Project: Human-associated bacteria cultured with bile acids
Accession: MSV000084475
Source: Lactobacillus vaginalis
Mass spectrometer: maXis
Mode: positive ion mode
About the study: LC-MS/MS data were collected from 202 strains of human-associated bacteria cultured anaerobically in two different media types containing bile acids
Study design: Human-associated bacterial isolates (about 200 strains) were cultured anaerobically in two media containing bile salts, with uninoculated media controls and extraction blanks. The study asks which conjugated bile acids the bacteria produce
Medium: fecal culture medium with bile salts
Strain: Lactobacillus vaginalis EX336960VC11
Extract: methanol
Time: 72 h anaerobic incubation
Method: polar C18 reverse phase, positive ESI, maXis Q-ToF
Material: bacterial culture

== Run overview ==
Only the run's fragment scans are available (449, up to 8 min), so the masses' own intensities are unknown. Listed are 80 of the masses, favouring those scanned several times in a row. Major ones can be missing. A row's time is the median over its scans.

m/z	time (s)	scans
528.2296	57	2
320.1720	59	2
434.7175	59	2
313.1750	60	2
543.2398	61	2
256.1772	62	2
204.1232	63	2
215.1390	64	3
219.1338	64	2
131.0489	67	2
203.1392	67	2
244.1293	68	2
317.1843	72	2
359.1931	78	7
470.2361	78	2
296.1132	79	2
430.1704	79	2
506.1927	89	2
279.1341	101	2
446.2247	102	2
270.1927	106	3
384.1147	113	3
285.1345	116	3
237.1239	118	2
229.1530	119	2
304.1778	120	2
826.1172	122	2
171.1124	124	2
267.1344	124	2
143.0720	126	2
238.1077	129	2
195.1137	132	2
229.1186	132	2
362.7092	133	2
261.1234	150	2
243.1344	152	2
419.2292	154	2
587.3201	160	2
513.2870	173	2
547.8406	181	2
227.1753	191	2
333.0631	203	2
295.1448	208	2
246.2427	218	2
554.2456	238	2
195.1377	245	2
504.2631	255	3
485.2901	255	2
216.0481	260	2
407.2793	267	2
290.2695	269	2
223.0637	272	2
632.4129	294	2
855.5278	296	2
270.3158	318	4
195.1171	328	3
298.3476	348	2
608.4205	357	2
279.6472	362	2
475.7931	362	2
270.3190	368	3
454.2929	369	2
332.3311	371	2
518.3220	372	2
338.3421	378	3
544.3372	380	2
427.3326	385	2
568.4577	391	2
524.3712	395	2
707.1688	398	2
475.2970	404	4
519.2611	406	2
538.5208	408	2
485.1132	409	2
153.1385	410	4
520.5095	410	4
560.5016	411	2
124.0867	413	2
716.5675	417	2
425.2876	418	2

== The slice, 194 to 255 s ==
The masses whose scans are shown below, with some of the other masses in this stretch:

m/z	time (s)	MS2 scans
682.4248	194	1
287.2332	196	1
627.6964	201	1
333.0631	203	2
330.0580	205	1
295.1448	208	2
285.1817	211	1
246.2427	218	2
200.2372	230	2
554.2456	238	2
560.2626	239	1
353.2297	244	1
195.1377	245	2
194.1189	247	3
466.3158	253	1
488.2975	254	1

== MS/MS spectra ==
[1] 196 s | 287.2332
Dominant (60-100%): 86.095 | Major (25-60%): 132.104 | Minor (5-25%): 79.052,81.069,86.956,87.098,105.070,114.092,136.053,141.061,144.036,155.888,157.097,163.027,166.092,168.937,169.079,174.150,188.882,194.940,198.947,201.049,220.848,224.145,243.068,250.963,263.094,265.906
Best ion formula, uncertain: C15H31N2O3+. (p = 0.56). Likely class: Carboxylic acids and derivatives.
Ranked candidates for C15H30N2O3 [M+H]+:
  4-methyl-2-(octan-2-ylcarbamoylamino)pentanoic acid, CCCCCCC(C)NC(=O)NC(CC(C)C)C(=O)O: 15%
  4-methyl-2-(octylcarbamoylamino)pentanoic acid, CCCCCCCCNC(=O)NC(CC(C)C)C(=O)O: 9%
  CCC(C)C(NC(=O)NC(C)CCCC(C)C)C(=O)O: 7%
  none of these: 69%
Peak assignments:
  m/z 81.069 C6H9+
  m/z 86.095 C5H12N+
  m/z 105.070 C8H9+
  m/z 114.092 C6H12NO+
  m/z 157.097 C7H13N2O2+

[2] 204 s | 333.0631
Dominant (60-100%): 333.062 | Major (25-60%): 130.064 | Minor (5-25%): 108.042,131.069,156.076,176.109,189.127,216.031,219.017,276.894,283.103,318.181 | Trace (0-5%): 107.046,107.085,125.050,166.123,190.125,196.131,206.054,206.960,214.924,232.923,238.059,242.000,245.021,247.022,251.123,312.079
Tentatively Sulfadimethoxine, COc1cc(NS(=O)(=O)c2ccc(N)cc2)nc(OC)n1 (C12H14N4O4S, [M+Na]+). Another ion of the same compound would help confirm this. (p = 0.51).
Peak assignments:
  m/z 107.085 C8H11+
  m/z 108.042 C4H7NNaO+
  m/z 130.064 C9H8N+
  m/z 156.076 C6H10N3O2+
  m/z 206.054 C9H8N3O3+
  m/z 216.031 C8H10NO4S+
  m/z 238.059 C11H9N3NaO2+
  m/z 242.000 C9H5N3NaO2S+
  m/z 333.062 precursor

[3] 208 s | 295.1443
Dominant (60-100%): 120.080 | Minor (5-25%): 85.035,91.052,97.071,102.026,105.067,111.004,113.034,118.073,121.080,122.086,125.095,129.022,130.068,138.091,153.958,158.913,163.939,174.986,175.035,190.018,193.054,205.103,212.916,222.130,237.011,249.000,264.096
Likely formula C18H18N2O2 ([M+H]+, ion C18H19N2O2+). (p = 0.77).
Peak assignments:
  m/z 113.034 C4H5N2O2+
  m/z 120.080 C8H10N+
  m/z 125.095 C8H13O+
  m/z 138.091 C8H12NO+

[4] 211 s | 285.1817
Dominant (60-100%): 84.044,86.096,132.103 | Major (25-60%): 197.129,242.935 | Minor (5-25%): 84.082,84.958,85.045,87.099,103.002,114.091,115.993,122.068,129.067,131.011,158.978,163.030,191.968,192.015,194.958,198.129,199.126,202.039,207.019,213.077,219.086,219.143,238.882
Best ion formula, uncertain: C14H25N2O4+.

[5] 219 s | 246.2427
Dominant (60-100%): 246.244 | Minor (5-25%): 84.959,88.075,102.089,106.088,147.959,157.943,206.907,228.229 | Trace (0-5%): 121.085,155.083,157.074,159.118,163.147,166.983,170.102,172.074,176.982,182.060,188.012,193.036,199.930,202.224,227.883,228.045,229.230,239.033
By mass alone: 88.075 C4H10NO+.

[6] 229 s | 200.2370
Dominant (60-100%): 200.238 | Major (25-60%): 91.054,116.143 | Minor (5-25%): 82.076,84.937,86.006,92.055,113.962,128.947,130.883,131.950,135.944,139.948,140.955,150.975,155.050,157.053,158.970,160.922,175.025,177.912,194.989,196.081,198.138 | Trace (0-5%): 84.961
Best ion formula, uncertain: C13H30N+.

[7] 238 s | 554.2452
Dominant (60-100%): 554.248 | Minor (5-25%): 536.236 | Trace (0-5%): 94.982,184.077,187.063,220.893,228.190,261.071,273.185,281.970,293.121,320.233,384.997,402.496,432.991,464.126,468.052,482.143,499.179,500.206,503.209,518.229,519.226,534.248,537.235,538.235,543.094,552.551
Tentative formulas, best first: C30H34F2N3O5+, score 0.17.

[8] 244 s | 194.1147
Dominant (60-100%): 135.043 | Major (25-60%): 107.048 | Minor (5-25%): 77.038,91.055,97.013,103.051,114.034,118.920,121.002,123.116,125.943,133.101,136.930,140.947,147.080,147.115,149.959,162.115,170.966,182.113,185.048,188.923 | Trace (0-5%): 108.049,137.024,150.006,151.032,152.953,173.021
By mass alone: 147.115 C11H15+, 123.116 C9H15+.

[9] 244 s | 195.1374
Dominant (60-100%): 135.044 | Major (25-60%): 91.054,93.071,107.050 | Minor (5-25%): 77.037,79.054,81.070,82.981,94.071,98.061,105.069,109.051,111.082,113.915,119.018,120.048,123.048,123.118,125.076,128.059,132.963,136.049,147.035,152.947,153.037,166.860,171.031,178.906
Best ion formula, uncertain: C12H19O2+. Some main peaks are unassigned, so the spectrum may be mixed.

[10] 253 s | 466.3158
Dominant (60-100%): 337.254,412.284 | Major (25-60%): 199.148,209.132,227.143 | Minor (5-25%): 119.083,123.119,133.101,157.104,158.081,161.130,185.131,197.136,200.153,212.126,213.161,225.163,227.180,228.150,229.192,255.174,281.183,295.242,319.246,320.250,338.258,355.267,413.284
[M+H]+ of C26H43NO6, probably glycocholic acid, CC(CCC(=O)NCC(=O)O)C1CCC2C3C(O)CC4CC(O)CCC4(C)C3CC(O)C12C. (p = 0.85).
Ranked candidates for C26H43NO6 [M+H]+:
  glycocholic acid, CC(CCC(=O)NCC(=O)O)C1CCC2C3C(O)CC4CC(O)CCC4(C)C3CC(O)C12C: 85%
  none of these: 15%
Peak assignments:
  m/z 133.101 C10H13+
  m/z 158.081 C7H12NO3+
  m/z 185.131 C14H17+
  m/z 199.148 C15H19+
  m/z 209.132 C16H17+
  m/z 212.126 C11H18NO3+
  m/z 225.163 C17H21+
  m/z 227.143 C16H19O+
  m/z 228.150 C16H20O+•
  m/z 255.174 C18H23O+
  m/z 319.246 C17H35O5+
  m/z 320.250 C24H32+•
  m/z 412.284 C26H38NO3+

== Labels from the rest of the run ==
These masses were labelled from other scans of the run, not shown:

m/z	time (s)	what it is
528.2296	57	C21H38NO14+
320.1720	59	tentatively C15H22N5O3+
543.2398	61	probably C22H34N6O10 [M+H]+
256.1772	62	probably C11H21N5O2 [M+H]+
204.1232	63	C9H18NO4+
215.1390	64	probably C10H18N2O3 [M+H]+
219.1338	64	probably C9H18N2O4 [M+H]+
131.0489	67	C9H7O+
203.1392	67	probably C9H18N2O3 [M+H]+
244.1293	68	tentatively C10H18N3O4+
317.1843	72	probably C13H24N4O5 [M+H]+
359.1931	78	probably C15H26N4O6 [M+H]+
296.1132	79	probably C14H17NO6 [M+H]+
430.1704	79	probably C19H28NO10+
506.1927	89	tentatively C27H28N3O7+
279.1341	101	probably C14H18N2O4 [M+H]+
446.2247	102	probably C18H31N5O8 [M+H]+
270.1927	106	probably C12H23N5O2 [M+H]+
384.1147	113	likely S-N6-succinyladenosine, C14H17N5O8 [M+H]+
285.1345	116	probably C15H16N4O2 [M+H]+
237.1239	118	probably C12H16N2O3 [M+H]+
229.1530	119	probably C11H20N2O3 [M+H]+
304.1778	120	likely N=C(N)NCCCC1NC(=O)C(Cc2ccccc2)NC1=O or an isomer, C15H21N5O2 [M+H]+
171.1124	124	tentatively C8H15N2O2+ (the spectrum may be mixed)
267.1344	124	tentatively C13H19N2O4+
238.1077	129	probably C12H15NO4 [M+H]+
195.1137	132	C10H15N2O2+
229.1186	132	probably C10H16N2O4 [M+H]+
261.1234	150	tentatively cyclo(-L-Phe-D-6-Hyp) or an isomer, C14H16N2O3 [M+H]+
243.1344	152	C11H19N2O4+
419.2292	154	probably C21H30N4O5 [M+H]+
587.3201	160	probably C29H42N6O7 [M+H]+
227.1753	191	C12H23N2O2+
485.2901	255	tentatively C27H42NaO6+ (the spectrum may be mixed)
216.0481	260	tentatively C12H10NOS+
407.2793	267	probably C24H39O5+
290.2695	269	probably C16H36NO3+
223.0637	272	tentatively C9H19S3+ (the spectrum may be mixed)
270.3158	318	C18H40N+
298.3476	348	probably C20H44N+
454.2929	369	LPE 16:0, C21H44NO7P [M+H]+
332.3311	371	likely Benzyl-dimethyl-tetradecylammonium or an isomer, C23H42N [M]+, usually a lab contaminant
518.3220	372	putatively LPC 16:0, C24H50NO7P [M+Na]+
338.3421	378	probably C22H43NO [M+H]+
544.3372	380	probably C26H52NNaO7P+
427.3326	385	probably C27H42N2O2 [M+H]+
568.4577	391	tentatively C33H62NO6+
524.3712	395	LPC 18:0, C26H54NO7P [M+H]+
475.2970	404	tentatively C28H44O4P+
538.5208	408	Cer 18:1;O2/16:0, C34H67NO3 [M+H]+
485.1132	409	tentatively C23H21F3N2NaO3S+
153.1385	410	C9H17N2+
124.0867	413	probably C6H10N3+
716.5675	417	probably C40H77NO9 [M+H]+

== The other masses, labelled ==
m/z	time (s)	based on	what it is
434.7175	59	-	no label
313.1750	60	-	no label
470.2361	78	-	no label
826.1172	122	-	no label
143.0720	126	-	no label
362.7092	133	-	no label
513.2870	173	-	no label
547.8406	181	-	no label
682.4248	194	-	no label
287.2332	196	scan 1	tentatively C15H31N2O3+
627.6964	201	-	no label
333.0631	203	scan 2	tentatively Sulfadimethoxine, C12H14N4O4S [M+Na]+, often an added standard
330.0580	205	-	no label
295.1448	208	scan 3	probably C18H18N2O2 [M+H]+
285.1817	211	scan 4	tentatively C14H25N2O4+
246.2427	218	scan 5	no label
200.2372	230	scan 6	tentatively C13H30N+
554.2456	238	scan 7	no label
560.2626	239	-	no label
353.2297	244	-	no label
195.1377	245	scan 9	tentatively C12H19O2+ (the spectrum may be mixed)
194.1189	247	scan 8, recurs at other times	no label (perhaps background, or a peak's tail)
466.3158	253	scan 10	likely glycocholic acid, C26H43NO6 [M+H]+
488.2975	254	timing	probably [M+Na]+ of the molecule that gives 466.3158 (likely glycocholic acid)
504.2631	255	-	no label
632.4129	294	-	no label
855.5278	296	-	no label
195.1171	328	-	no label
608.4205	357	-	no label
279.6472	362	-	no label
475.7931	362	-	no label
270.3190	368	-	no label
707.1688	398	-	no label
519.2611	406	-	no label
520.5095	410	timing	probably [M+H-H2O]+ of the molecule that gives 538.5208 (Cer 18:1;O2/16:0)
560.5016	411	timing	probably [M+Na]+ of the molecule that gives 538.5208 (Cer 18:1;O2/16:0)
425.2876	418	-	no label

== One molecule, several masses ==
- At 253 s, 2 masses probably come from one molecule, likely glycocholic acid (C26H43NO6): 466.3158 [M+H]+ and 488.2975 [M+Na]+.
- At 408 s, 3 masses probably come from one molecule, Cer 18:1;O2/16:0 (C34H67NO3): 538.5208 [M+H]+, 560.5016 [M+Na]+ and 520.5095 [M+H-H2O]+.